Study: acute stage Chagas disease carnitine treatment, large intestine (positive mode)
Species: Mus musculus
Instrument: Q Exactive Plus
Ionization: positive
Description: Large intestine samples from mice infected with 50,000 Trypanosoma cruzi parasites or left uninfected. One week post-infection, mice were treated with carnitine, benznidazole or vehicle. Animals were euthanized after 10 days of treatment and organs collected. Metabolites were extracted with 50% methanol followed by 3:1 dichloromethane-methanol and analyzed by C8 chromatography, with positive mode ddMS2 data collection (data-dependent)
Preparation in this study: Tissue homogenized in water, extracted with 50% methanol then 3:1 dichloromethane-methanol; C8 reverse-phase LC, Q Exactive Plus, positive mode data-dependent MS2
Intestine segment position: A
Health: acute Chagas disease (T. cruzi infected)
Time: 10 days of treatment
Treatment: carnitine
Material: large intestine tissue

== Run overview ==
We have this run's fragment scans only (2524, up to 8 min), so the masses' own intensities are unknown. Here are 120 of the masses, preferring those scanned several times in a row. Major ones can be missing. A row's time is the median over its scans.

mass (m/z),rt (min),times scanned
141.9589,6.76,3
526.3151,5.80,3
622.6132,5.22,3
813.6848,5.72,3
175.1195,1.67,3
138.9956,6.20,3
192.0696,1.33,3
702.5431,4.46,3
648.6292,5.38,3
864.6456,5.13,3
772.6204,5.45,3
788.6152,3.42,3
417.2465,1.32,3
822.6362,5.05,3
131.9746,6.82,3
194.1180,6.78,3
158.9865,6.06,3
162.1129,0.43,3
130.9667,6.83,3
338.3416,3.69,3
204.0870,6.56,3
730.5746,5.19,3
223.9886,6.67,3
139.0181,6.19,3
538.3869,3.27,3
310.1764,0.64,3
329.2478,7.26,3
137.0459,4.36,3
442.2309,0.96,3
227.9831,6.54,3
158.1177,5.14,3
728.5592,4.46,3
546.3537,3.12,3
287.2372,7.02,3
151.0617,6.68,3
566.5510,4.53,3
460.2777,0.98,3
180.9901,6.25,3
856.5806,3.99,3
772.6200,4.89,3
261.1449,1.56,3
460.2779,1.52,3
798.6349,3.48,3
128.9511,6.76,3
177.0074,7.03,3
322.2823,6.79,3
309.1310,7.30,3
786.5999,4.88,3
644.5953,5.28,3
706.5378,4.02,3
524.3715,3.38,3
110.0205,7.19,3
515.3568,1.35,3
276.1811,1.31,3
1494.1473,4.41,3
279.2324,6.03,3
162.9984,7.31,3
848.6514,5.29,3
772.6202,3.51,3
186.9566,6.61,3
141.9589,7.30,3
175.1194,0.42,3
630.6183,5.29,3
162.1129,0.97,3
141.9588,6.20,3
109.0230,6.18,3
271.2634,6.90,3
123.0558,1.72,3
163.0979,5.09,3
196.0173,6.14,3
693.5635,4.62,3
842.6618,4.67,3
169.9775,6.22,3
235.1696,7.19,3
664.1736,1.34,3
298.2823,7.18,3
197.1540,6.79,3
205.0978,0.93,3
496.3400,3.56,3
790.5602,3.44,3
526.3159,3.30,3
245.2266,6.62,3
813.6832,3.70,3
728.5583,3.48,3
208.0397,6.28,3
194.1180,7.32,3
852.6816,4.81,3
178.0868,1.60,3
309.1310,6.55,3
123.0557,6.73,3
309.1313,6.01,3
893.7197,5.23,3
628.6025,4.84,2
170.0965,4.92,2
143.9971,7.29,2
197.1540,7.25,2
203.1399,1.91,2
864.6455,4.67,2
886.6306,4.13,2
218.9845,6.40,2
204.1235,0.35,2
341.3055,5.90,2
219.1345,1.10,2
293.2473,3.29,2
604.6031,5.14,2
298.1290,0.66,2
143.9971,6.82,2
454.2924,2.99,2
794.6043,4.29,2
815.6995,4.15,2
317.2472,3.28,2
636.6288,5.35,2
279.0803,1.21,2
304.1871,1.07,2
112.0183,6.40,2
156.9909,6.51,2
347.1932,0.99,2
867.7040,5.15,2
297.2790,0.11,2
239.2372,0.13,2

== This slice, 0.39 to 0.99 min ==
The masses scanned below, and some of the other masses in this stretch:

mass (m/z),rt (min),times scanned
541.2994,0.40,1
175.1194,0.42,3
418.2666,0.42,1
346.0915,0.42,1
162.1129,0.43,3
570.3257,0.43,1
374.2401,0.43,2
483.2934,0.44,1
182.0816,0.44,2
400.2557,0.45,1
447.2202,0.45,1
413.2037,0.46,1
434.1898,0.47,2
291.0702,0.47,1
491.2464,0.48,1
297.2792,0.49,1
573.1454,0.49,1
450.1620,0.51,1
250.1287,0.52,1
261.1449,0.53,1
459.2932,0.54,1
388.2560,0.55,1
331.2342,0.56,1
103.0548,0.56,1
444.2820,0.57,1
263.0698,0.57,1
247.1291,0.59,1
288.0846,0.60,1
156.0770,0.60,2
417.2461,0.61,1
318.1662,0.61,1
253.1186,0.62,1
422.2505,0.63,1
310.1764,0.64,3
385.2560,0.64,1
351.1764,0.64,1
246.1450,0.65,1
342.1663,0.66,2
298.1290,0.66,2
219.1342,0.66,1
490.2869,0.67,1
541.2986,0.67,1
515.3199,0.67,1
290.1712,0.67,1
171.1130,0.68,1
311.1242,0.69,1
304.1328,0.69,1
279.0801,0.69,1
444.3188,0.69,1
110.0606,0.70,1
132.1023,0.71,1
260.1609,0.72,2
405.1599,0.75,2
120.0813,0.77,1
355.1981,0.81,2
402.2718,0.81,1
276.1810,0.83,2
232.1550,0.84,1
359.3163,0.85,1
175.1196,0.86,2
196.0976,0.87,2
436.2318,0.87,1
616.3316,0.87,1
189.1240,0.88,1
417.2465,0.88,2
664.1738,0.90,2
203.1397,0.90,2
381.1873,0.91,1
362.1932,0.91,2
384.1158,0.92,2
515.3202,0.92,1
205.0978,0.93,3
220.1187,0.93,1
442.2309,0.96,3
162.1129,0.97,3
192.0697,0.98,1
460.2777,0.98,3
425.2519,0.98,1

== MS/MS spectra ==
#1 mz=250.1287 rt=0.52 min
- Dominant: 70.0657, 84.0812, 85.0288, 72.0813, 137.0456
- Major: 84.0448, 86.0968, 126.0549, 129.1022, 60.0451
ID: Level 3: CAR 3:0;O2 | C10H19NO6 | [M+H]+. The places of the oxygens and of any double bond are not determined.
Peaks:
- 60.0451: C2H6NO+
- 70.0657: C4H8N+
- 72.0813: C4H10N+
- 84.0448: C4H6NO+
- 84.0812: C5H10N+
- 85.0288: C4H5O2+
- 86.0968: C5H12N+
- 126.0549: C6H8NO2+
- 137.0456: C4H9O5+

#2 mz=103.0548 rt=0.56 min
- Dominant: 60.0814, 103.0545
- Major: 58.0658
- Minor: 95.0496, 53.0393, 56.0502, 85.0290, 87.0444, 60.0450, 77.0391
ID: Ion formula probably C8H7+. May be an in-source fragment. Much of the strong signal is not assigned to this ion.

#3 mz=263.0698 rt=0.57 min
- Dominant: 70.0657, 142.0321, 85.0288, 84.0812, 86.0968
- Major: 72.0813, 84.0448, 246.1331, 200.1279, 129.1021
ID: C9H15N2O5S+; most likely C9H14N2O5S as [M+H]+. No structure assigned. Likely class: Carboxylic acids and derivatives. A better scan would help confirm this.
Chance of each structure for C9H14N2O5S [M+H]+:
- O=CCCC(=O)NC(CS)C(=O)NCC(=O)O (in silico): 0.16
- something else: 0.84
Peaks:
- 70.0657: C4H8N+
- 72.0813: C4H10N+
- 84.0448: C4H6NO+
- 84.0812: C5H10N+
- 85.0288: C4H5O2+
- 86.0968: C5H12N+
- 129.1021: C6H13N2O+
- 142.0321: C6H8NOS+

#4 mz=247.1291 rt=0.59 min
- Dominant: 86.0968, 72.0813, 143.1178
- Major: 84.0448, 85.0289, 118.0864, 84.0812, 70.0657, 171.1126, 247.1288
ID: C10H19N2O5+; most likely C10H18N2O5 as [M+H]+. No structure assigned. Likely class: Carboxylic acids and derivatives.
Chance of each structure for C10H18N2O5 [M+H]+:
- gamma-glutamylvaline, CC(C)C(NC(=O)CCC(N)C(=O)O)C(=O)O: 0.25
- H-glu-val-oh, CC(C)C(NC(=O)C(N)CCC(=O)O)C(=O)O: 0.07
- Asp-Ile, CCC(C)C(NC(=O)C(N)CC(=O)O)C(=O)O: 0.05
- 2-amino-5-[[(1S)-1-carboxybutyl]amino]-5-oxopentanoic acid, CCCC(NC(=O)CCC(N)C(=O)O)C(=O)O: 0.04
- something else: 0.59
Peaks:
- 70.0657: C4H8N+
- 72.0813: C4H10N+
- 84.0448: C4H6NO+
- 84.0812: C5H10N+
- 85.0289: C4H5O2+
- 86.0968: C5H12N+
- 118.0864: C5H12NO2+
- 143.1178: C7H15N2O+
- 171.1126: C8H15N2O2+ (C2H4O3 lost)
- 247.1288: C10H19N2O5+ precursor

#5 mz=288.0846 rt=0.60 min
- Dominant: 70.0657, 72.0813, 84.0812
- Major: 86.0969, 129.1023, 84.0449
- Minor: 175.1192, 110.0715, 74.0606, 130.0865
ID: Comes out with scan 1, and the two masses fit one molecule, C10H19NO6, as [M+H]+ there and [M+K]+ here. Going by this scan only: Low-mass fragments fit 110.0715 C5H8N3+, 86.0969 C5H12N+, 84.0812 C5H10N+, 84.0449 C4H6NO+, 74.0606 C3H8NO+, 72.0813 C4H10N+, 70.0657 C4H8N+. Commonly read as 86.0969 (leucine or isoleucine immonium), 84.0812 (lysine or pipecolate immonium), 84.0449 (glutamate or glutamine fragment), though other structures fit.

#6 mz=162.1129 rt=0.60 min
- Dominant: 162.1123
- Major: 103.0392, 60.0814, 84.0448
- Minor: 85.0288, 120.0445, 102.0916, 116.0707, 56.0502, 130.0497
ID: The ion is C7H16NO3+.
Peaks:
- 56.0502: C3H6N+
- 60.0814: C3H10N+
- 84.0448: C4H6NO+
- 85.0288: C4H5O2+
- 102.0916: C5H12NO+ (C2H4O2 lost)
- 103.0392: C4H7O3+ (C3H9N lost)
- 116.0707: C5H10NO2+ (C2H6O lost)
- 162.1123: C7H16NO3+ precursor

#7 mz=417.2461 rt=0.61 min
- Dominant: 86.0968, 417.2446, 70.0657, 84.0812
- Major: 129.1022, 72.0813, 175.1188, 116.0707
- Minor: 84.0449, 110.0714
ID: C17H33N6O6+; most likely C17H32N6O6 as [M+H]+. No structure assigned. Likely class: Polypeptides.
Peaks:
- 70.0657: C4H8N+
- 72.0813: C4H10N+
- 84.0449: C4H6NO+
- 84.0812: C5H10N+
- 86.0968: C5H12N+
- 110.0714: C5H8N3+
- 116.0707: C5H10NO2+
- 129.1022: C6H13N2O+
- 175.1188: C6H15N4O2+
- 417.2446: C17H33N6O6+ precursor

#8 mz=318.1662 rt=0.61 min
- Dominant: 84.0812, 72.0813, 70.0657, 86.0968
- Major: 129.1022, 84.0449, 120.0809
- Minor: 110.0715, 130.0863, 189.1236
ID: C13H24N3O6+; most likely C13H23N3O6 as [M+H]+. No structure assigned.
Peaks:
- 70.0657: C4H8N+
- 72.0813: C4H10N+
- 84.0449: C4H6NO+
- 84.0812: C5H10N+
- 86.0968: C5H12N+
- 110.0715: C5H8N3+
- 120.0809: C8H10N+
- 129.1022: C6H13N2O+
- 130.0863: C6H12NO2+
- 189.1236: C8H17N2O3+

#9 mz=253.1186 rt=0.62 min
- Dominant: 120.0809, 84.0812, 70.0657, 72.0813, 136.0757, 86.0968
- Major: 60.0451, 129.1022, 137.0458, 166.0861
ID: [M+H]+ of C12H16N2O4; a weak lead is Ser-phe, NC(CO)C(=O)NC(Cc1ccccc1)C(=O)O or something close to it. Likely class: Carboxylic acids and derivatives.
Peaks:
- 60.0451: C2H6NO+
- 70.0657: C4H8N+
- 72.0813: C4H10N+
- 84.0812: C5H10N+
- 86.0968: C5H12N+
- 120.0809: C8H10N+
- 129.1022: C6H13N2O+
- 136.0757: C8H10NO+
- 166.0861: C9H12NO2+ (C3H5NO2 lost)

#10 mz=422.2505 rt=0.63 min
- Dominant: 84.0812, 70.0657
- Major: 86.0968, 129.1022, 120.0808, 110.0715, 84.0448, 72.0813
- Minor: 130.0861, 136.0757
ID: C18H36N3O8+; most likely C18H35N3O8 as [M+H]+. No structure assigned. Likely class: Carboxylic acids and derivatives.
Peaks:
- 70.0657: C4H8N+
- 72.0813: C4H10N+
- 84.0448: C4H6NO+
- 84.0812: C5H10N+
- 86.0968: C5H12N+
- 110.0715: C5H8N3+
- 120.0808: C8H10N+
- 129.1022: C6H13N2O+
- 130.0861: C6H12NO2+
- 136.0757: C8H10NO+

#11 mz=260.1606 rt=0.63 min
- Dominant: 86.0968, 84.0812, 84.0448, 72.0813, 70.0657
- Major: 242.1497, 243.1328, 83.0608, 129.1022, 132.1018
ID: C11H22N3O4+; most likely C11H21N3O4 as [M+H]+. No structure assigned. Likely class: Carboxylic acids and derivatives.
Chance of each structure for C11H21N3O4 [M+H]+:
- Gln-Ile, CCC(C)C(NC(=O)C(N)CCC(N)=O)C(=O)O: 0.32
- Gln-Leu, CC(C)CC(NC(=O)C(N)CCC(N)=O)C(=O)O: 0.04
- something else: 0.64
Peaks:
- 70.0657: C4H8N+
- 72.0813: C4H10N+
- 83.0608: C4H7N2+
- 84.0448: C4H6NO+
- 84.0812: C5H10N+
- 86.0968: C5H12N+
- 129.1022: C6H13N2O+
- 132.1018: C6H14NO2+
- 242.1497: C11H20N3O3+ (H2O lost)

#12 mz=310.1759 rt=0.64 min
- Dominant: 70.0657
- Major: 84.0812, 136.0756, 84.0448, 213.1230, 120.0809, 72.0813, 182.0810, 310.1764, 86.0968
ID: [M+H]+ of C15H23N3O4; a weak lead is Pro-Pro-Pro, O=C(O)C1CCCN1C(=O)C1CCCN1C(=O)C1CCCN1 or something close to it. Likely class: Polypeptides.
Peaks:
- 70.0657: C4H8N+
- 72.0813: C4H10N+
- 84.0448: C4H6NO+
- 84.0812: C5H10N+
- 86.0968: C5H12N+
- 120.0809: C8H10N+
- 136.0756: C8H10NO+
- 182.0810: C9H12NO3+
- 213.1230: C10H17N2O3+ (C5H7NO lost)
- 310.1764: C15H24N3O4+ precursor

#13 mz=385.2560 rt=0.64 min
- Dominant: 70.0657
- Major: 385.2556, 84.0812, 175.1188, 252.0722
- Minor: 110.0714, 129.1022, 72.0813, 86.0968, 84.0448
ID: C17H32N6O4, [M+H]+: CCC(C)C(N)C(=O)N1CCCC1C(=O)NC(CCCN=C(N)N)C(=O)O or an isomer (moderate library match).
Peaks:
- 70.0657: C4H8N+
- 72.0813: C4H10N+
- 84.0448: C4H6NO+
- 84.0812: C5H10N+
- 86.0968: C5H12N+
- 110.0714: C5H8N3+
- 175.1188: C6H15N4O2+
- 385.2556: C17H33N6O4+ precursor

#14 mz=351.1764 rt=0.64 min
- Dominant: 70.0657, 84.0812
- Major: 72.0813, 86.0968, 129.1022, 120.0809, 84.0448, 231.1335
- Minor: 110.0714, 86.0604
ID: Ion formula probably C14H27N2O8+. This ion alone may not settle the call.
Peaks:
- 70.0657: C4H8N+
- 72.0813: C4H10N+
- 84.0448: C4H6NO+
- 84.0812: C5H10N+
- 86.0604: C4H8NO+
- 86.0968: C5H12N+
- 120.0809: C8H10N+
- 129.1022: C6H13N2O+
- 231.1335: C10H19N2O4+

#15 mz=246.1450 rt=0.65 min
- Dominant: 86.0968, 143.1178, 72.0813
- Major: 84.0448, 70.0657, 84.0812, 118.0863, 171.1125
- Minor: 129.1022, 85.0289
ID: C10H20N3O4+; most likely C10H19N3O4 as [M+H]+. No structure assigned. Likely class: Carboxylic acids and derivatives.
Chance of each structure for C10H19N3O4 [M+H]+:
- Gly-Leu-Gly, CC(C)CC(NC(=O)CN)C(=O)NCC(=O)O: 0.10
- Gly-Ile-Gly, CCC(C)C(NC(=O)CN)C(=O)NCC(=O)O: 0.06
- something else: 0.84
Peaks:
- 70.0657: C4H8N+
- 72.0813: C4H10N+
- 84.0448: C4H6NO+
- 84.0812: C5H10N+
- 85.0289: C4H5O2+
- 86.0968: C5H12N+
- 118.0863: C5H12NO2+
- 129.1022: C6H13N2O+
- 143.1178: C7H15N2O+
- 171.1125: C8H15N2O2+ (C2H5NO2 lost)

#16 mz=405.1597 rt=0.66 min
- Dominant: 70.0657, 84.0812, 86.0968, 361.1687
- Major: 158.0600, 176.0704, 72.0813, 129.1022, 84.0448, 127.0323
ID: Low-mass fragments fit 86.0968 C5H12N+, 84.0812 C5H10N+, 84.0448 C4H6NO+, 72.0813 C4H10N+, 70.0657 C4H8N+. Commonly read as 86.0968 (leucine or isoleucine immonium), 84.0812 (lysine or pipecolate immonium), 84.0448 (glutamate or glutamine fragment), though other structures fit. Candidate ion formulas, none certain: C19H25N4O4S+, score 0.40.

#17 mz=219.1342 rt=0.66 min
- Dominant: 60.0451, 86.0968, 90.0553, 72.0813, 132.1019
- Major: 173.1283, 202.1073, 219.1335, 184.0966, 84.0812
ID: [M+H]+ of C9H18N2O4; a weak lead is Serylleucine, CC(C)CC(NC(=O)C(N)CO)C(=O)O or something close to it. Likely class: Carboxylic acids and derivatives.
Chance of each structure for C9H18N2O4 [M+H]+:
- Serylleucine, CC(C)CC(NC(=O)C(N)CO)C(=O)O: 0.19
- Ser-Ile, CCC(C)C(NC(=O)C(N)CO)C(=O)O: 0.19
- something else: 0.62
Peaks:
- 60.0451: C2H6NO+
- 72.0813: C4H10N+
- 84.0812: C5H10N+
- 86.0968: C5H12N+
- 90.0553: C3H8NO2+
- 132.1019: C6H14NO2+ (C3H5NO2 lost)
- 173.1283: C8H17N2O2+ (CH2O2 lost)
- 184.0966: C9H14NO3+ (H2O + NH3 lost)
- 202.1073: C9H16NO4+ (NH3 lost)
- 219.1335: C9H19N2O4+ precursor

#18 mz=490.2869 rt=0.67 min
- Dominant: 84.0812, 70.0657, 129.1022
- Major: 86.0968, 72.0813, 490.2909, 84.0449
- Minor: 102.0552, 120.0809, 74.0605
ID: C21H40N5O8+; most likely C21H39N5O8 as [M+H]+. No structure assigned.
Peaks:
- 70.0657: C4H8N+
- 72.0813: C4H10N+
- 74.0605: C3H8NO+
- 84.0449: C4H6NO+
- 84.0812: C5H10N+
- 86.0968: C5H12N+
- 102.0552: C4H8NO2+
- 120.0809: C8H10N+
- 129.1022: C6H13N2O+
- 490.2909: C21H40N5O8+ precursor

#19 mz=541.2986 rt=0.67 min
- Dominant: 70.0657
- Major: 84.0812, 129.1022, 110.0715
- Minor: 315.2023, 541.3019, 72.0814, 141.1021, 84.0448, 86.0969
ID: C24H41N6O8+; most likely C24H40N6O8 as [M+H]+. No structure assigned. Likely class: Polypeptides.
Chance of each structure for C24H40N6O8 [M+H]+:
- CC(NC(=O)C1CCCN1C(=O)C(CCC(=O)O)NC(=O)C1CCCN1)C(=O)NC(CCCCN)C(=O)O (in silico): 0.22
- something else: 0.78
Peaks:
- 70.0657: C4H8N+
- 72.0814: C4H10N+
- 84.0448: C4H6NO+
- 84.0812: C5H10N+
- 86.0969: C5H12N+
- 110.0715: C5H8N3+
- 129.1022: C6H13N2O+
- 141.1021: C7H13N2O+
- 315.2023: C14H27N4O4+
- 541.3019: C24H41N6O8+ precursor

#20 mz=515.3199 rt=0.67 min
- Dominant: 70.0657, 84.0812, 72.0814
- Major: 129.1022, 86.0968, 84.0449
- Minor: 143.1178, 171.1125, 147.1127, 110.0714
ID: Ion formula probably C23H43N6O7+.
Peaks:
- 70.0657: C4H8N+
- 72.0814: C4H10N+
- 84.0449: C4H6NO+
- 84.0812: C5H10N+
- 86.0968: C5H12N+
- 110.0714: C5H8N3+
- 129.1022: C6H13N2O+
- 143.1178: C7H15N2O+
- 147.1127: C6H15N2O2+
- 171.1125: C8H15N2O2+

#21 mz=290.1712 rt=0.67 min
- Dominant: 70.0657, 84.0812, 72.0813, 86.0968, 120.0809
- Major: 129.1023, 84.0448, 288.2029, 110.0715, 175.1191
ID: Ion formula probably C12H24N3O5+.
Peaks:
- 70.0657: C4H8N+
- 72.0813: C4H10N+
- 84.0448: C4H6NO+
- 84.0812: C5H10N+
- 86.0968: C5H12N+
- 110.0715: C5H8N3+
- 120.0809: C8H10N+
- 129.1023: C6H13N2O+

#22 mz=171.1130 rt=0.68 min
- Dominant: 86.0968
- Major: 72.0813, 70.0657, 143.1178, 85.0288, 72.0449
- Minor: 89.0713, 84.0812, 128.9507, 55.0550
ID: The ion is C8H15N2O2+.
Chance of each structure:
- Gly-Ile, CCC(C)C(NC(=O)CN)C(=O)O as [M+H-H2O]+: 0.12
- 3-(2-methylpropyl)piperazine-2,5-dione, CC(C)CC1NC(=O)CNC1=O as [M+H]+: 0.08
- 2-methyl-5-propan-2-yl-2,5-dihydropyrazine-3,6-diol, CC1N=C(O)C(C(C)C)N=C1O as [M+H]+: 0.04
- CCC(C)C1NC(=O)CNC1=O as [M+H]+: 0.04
- something else: 0.72
Peaks:
- 55.0550: C4H7+
- 70.0657: C4H8N+
- 72.0449: C3H6NO+ (C5H9NO lost)
- 72.0813: C4H10N+ (C4H5NO2 lost)
- 84.0812: C5H10N+ (C3H5NO2 lost)
- 85.0288: C4H5O2+ (C4H10N2 lost)
- 86.0968: C5H12N+ (C3H3NO2 lost)
- 89.0713: C3H9N2O+ (C5H6O lost)
- 143.1178: C7H15N2O+ (CO lost)

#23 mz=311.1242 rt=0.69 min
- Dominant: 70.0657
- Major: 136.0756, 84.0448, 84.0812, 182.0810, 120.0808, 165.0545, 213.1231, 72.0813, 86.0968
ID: C14H19N2O6+; most likely C14H18N2O6 as [M+H]+. No structure assigned.
Chance of each structure for C14H18N2O6 [M+H]+:
- Glutamyltyrosine, NC(CCC(=O)NC(Cc1ccc(O)cc1)C(=O)O)C(=O)O: 0.25
- alpha-Glutamyl-Tyrosine, NC(CCC(=O)O)C(=O)NC(Cc1ccc(O)cc1)C(=O)O: 0.06
- something else: 0.69
Peaks:
- 70.0657: C4H8N+
- 72.0813: C4H10N+
- 84.0448: C4H6NO+
- 84.0812: C5H10N+
- 86.0968: C5H12N+
- 120.0808: C8H10N+
- 136.0756: C8H10NO+
- 165.0545: C9H9O3+
- 182.0810: C9H12NO3+
- 213.1231: C10H17N2O3+ (C4H2O3 lost)

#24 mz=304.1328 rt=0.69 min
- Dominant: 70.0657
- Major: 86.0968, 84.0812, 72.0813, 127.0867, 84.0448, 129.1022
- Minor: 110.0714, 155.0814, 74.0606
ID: Candidate ion formulas, none certain: C12H22N3O4S+, score 0.51; C20H18NO2+, score 0.44. Top candidate: [M+H]+ of C12H21N3O4S. Assuming C12H22N3O4S+: fragments: 155.0814 C7H11N2O2+, 129.1022 C6H13N2O+, 127.0867 C6H11N2O+, 110.0714 C5H8N3+, 86.0968 C5H12N+, 84.0812 C5H10N+, 84.0448 C4H6NO+, 74.0606 C3H8NO+, 72.0813 C4H10N+, 70.0657 C4H8N+.

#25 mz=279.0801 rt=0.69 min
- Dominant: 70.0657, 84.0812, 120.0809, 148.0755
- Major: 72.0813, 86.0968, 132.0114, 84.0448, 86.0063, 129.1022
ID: [M+H]+ of C13H14N2O3S; best candidate, uncertain: O=C(O)C1CSC(Cc2c[nH]c3ccc(O)cc23)N1. Likely class: Carboxylic acids and derivatives. A better scan would help confirm this.
Chance of each structure for C13H14N2O3S [M+H]+:
- O=C(O)C1CSC(Cc2c[nH]c3ccc(O)cc23)N1: 0.58
- something else: 0.42
Peaks:
- 70.0657: C4H8N+
- 72.0813: C4H10N+
- 84.0448: C4H6NO+
- 84.0812: C5H10N+
- 86.0063: C3H4NS+
- 120.0809: C8H10N+
- 132.0114: C4H6NO2S+
- 148.0755: C9H10NO+

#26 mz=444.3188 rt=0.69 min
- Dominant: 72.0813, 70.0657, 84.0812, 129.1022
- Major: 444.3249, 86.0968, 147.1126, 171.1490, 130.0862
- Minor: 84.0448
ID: C21H42N5O5+; most likely C21H41N5O5 as [M+H]+. No structure assigned. Likely class: Polypeptides.
Chance of each structure for C21H41N5O5 [M+H]+:
- CC(C)C(N)C(=O)NC(C(=O)NC(C(=O)NC(CCCCN)C(=O)O)C(C)C)C(C)C (in silico): 0.16
- something else: 0.84
Peaks:
- 70.0657: C4H8N+
- 72.0813: C4H10N+
- 84.0448: C4H6NO+
- 84.0812: C5H10N+
- 86.0968: C5H12N+
- 129.1022: C6H13N2O+
- 130.0862: C6H12NO2+
- 147.1126: C6H15N2O2+
- 171.1490: C9H19N2O+

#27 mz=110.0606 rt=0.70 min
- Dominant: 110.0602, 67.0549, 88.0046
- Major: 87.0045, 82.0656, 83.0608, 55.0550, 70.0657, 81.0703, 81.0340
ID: Ion formula probably C6H8NO+. A better scan would help confirm this.
Peaks:
- 55.0550: C4H7+ (C2HNO lost)
- 67.0549: C5H7+ (HNCO lost)
- 81.0340: C5H5O+ (CH3N lost)
- 82.0656: C5H8N+ (CO lost)
- 110.0602: C6H8NO+ precursor

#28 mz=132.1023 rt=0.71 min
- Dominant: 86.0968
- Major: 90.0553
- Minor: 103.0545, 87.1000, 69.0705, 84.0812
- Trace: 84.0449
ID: The ion is C6H14NO2+. Likely class: Carboxylic acids and derivatives. May be an in-source fragment.
Peaks:
- 69.0705: C5H9+ (CH5NO2 lost)
- 84.0812: C5H10N+ (CH4O2 lost)
- 86.0968: C5H12N+ (CH2O2 lost)
- 90.0553: C3H8NO2+ (C3H6 lost)

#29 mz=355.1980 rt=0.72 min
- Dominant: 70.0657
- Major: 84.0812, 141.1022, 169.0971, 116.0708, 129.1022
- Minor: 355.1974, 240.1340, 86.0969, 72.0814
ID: [M+H]+ of C16H26N4O5; a weak lead is CC(N)C(=O)N1CCCC1C(=O)NC(C)C(=O)N1CCCC1C(=O)O or something close to it. Likely class: Polypeptides.
Peaks:
- 70.0657: C4H8N+
- 72.0814: C4H10N+
- 84.0812: C5H10N+
- 86.0969: C5H12N+
- 116.0708: C5H10NO2+
- 129.1022: C6H13N2O+
- 141.1022: C7H13N2O+
- 169.0971: C8H13N2O2+
- 240.1340: C11H18N3O3+
- 355.1974: C16H27N4O5+ precursor

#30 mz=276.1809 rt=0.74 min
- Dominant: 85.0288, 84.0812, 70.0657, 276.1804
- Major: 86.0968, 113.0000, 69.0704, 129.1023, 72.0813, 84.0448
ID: acylcarnitine; CAR 6:0;O; C13H25NO5; [M+H]+. Only the carbons, unsaturation and extra oxygens of the chain are known.
Peaks:
- 69.0704: C5H9+
- 70.0657: C4H8N+
- 72.0813: C4H10N+
- 84.0448: C4H6NO+
- 84.0812: C5H10N+
- 85.0288: C4H5O2+
- 86.0968: C5H12N+
- 276.1804: C13H26NO5+ precursor

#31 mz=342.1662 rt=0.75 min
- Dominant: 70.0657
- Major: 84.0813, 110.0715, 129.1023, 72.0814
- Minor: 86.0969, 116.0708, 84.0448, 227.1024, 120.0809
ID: C15H24N3O6+; most likely C15H23N3O6 as [M+H]+. No structure assigned.
Chance of each structure for C15H23N3O6 [M+H]+:
- Glu-Pro-Pro, NC(CCC(=O)O)C(=O)N1CCCC1C(=O)N1CCCC1C(=O)O: 0.07
- Pro-Glu-Pro, O=C(O)CCC(NC(=O)C1CCCN1)C(=O)N1CCCC1C(=O)O: 0.06
- something else: 0.87
Peaks:
- 70.0657: C4H8N+
- 72.0814: C4H10N+
- 84.0448: C4H6NO+
- 84.0813: C5H10N+
- 86.0969: C5H12N+
- 110.0715: C5H8N3+
- 116.0708: C5H10NO2+
- 120.0809: C8H10N+
- 129.1023: C6H13N2O+
- 227.1024: C10H15N2O4+

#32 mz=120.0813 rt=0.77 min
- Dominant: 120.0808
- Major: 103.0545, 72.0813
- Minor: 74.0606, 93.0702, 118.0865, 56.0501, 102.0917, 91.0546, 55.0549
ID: The ion is C8H10N+. May be an in-source fragment.
Peaks:
- 55.0549: C4H7+ (C4H3N lost)
- 56.0501: C3H6N+ (C5H4 lost)
- 91.0546: C7H7+ (CH3N lost)
- 93.0702: C7H9+ (HCN lost)
- 103.0545: C8H7+ (NH3 lost)
- 120.0808: C8H10N+ precursor

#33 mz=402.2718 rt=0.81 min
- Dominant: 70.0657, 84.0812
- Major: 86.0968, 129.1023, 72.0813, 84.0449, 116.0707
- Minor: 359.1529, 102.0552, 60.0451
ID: Low-mass fragments fit 116.0707 C5H10NO2+, 102.0552 C4H8NO2+, 86.0968 C5H12N+, 84.0812 C5H10N+, 84.0449 C4H6NO+, 72.0813 C4H10N+, 70.0657 C4H8N+, 60.0451 C2H6NO+. Commonly read as 86.0968 (leucine or isoleucine immonium), 84.0812 (lysine or pipecolate immonium), 84.0449 (glutamate or glutamine fragment), though other structures fit. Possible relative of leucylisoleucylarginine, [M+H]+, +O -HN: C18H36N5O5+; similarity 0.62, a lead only.

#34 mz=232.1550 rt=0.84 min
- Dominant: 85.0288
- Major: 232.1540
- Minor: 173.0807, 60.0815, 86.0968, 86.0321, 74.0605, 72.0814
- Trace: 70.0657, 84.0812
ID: [M+H]+ of CAR 4:0, C11H21NO4; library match, given at the level the spectrum supports. The spectrum gives chain length, not branching or attachment site. Class: acylcarnitine.
Peaks:
- 60.0815: C3H10N+
- 85.0288: C4H5O2+
- 173.0807: C8H13O4+ (C3H9N lost)
- 232.1540: C11H22NO4+ precursor

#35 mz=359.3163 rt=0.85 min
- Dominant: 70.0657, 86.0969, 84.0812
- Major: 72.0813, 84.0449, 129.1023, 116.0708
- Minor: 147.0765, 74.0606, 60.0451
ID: Low-mass fragments fit 147.0765 C5H11N2O3+, 116.0708 C5H10NO2+, 86.0969 C5H12N+, 84.0812 C5H10N+, 84.0449 C4H6NO+, 74.0606 C3H8NO+, 72.0813 C4H10N+, 70.0657 C4H8N+, 60.0451 C2H6NO+. Commonly read as 86.0969 (leucine or isoleucine immonium), 84.0812 (lysine or pipecolate immonium), 84.0449 (glutamate or glutamine fragment), though other structures fit.

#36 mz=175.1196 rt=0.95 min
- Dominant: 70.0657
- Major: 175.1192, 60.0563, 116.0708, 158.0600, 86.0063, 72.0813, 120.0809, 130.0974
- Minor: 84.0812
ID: [M+H]+ of C6H14N4O2; best candidate, uncertain: Arginine, NC(N)=NCCCC(N)C(=O)O. Likely class: Carboxylic acids and derivatives.
Chance of each structure for C6H14N4O2 [M+H]+:
- Arginine, NC(N)=NCCCC(N)C(=O)O: 0.57
- something else: 0.43
Peaks:
- 70.0657: C4H8N+
- 72.0813: C4H10N+
- 84.0812: C5H10N+ (CH5N3O2 lost)
- 116.0708: C5H10NO2+ (CH5N3 lost)
- 130.0974: C5H12N3O+ (CH3NO lost)
- 175.1192: C6H15N4O2+ precursor

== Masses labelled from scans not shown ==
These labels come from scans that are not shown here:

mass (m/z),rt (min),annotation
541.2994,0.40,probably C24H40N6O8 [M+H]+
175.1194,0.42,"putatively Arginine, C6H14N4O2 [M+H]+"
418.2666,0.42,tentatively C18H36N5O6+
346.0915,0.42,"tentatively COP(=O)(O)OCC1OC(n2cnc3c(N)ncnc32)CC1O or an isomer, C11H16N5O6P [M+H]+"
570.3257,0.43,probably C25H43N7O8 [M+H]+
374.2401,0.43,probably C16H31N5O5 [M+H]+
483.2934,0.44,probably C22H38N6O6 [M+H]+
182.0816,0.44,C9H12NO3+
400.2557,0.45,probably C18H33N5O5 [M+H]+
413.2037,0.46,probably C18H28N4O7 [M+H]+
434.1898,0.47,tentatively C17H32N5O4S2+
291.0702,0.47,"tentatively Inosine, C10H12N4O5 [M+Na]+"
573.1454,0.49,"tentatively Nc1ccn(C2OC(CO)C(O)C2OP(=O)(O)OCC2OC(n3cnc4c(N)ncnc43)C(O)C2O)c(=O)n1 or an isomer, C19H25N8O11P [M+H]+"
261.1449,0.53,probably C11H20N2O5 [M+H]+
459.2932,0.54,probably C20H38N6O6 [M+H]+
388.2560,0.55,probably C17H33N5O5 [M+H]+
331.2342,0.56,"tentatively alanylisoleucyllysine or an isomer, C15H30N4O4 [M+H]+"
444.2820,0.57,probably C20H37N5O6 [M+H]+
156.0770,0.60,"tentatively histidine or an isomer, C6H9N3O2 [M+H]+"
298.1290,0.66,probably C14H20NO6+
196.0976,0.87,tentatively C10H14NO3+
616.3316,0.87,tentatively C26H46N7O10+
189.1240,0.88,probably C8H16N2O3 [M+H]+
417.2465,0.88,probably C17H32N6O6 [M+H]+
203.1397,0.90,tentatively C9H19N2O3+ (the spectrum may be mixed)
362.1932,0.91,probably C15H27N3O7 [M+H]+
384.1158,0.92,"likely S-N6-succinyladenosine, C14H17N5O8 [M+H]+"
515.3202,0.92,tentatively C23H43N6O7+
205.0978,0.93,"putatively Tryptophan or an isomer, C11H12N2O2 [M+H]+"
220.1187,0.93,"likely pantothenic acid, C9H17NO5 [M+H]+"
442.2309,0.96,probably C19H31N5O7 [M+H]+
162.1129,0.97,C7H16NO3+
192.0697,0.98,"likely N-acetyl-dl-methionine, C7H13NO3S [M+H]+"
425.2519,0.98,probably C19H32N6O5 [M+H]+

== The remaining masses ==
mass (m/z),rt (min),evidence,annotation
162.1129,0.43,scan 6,C7H16NO3+
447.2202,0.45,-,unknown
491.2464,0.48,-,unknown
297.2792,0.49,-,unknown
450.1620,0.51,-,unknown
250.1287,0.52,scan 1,"CAR 3:0;O2, C10H19NO6 [M+H]+"
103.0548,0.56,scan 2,tentatively C8H7+ (the spectrum may be mixed)
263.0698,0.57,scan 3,probably C9H14N2O5S [M+H]+
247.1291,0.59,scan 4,probably C10H18N2O5 [M+H]+
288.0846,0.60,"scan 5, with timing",probably [M+K]+ of the molecule that gives 250.1287 (CAR 3:0;O2)
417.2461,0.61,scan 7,probably C17H32N6O6 [M+H]+
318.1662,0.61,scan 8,probably C13H23N3O6 [M+H]+
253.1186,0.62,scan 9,"tentatively Ser-phe or an isomer, C12H16N2O4 [M+H]+"
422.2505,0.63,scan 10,probably C18H35N3O8 [M+H]+
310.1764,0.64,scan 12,"tentatively Pro-Pro-Pro or an isomer, C15H23N3O4 [M+H]+"
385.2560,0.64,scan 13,"tentatively CCC(C)C(N)C(=O)N1CCCC1C(=O)NC(CCCN=C(N)N)C(=O)O or an isomer, C17H32N6O4 [M+H]+"
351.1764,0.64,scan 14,tentatively C14H27N2O8+
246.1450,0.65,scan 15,probably C10H19N3O4 [M+H]+
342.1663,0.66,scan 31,probably C15H23N3O6 [M+H]+
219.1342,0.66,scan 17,"tentatively Serylleucine or an isomer, C9H18N2O4 [M+H]+"
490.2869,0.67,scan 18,probably C21H39N5O8 [M+H]+
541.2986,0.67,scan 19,probably C24H40N6O8 [M+H]+
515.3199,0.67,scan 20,tentatively C23H43N6O7+
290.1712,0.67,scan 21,tentatively C12H24N3O5+
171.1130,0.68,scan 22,C8H15N2O2+
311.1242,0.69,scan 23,probably C14H18N2O6 [M+H]+
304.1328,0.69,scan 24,unknown
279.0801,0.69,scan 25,"tentatively O=C(O)C1CSC(Cc2c[nH]c3ccc(O)cc23)N1, C13H14N2O3S [M+H]+"
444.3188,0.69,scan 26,probably C21H41N5O5 [M+H]+
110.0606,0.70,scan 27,tentatively C6H8NO+
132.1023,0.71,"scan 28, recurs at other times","C6H14NO2+ (perhaps background, or a peak's tail)"
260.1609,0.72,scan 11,probably C11H21N3O4 [M+H]+
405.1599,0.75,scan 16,unknown
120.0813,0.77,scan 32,C8H10N+
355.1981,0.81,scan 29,"tentatively CC(N)C(=O)N1CCCC1C(=O)NC(C)C(=O)N1CCCC1C(=O)O or an isomer, C16H26N4O5 [M+H]+"
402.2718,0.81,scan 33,unknown
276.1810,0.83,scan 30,"CAR 6:0;O, C13H25NO5 [M+H]+"
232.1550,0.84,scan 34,"putatively CAR 4:0, C11H21NO4 [M+H]+"
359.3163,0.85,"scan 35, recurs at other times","unknown (perhaps background, or a peak's tail)"
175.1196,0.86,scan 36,"tentatively Arginine, C6H14N4O2 [M+H]+"
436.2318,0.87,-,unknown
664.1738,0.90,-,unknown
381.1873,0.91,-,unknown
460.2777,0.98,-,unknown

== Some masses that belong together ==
- At 0.52 min, 2 masses probably come from one molecule, CAR 3:0;O2 (C10H19NO6): 250.1287 [M+H]+ and 288.0846 [M+K]+.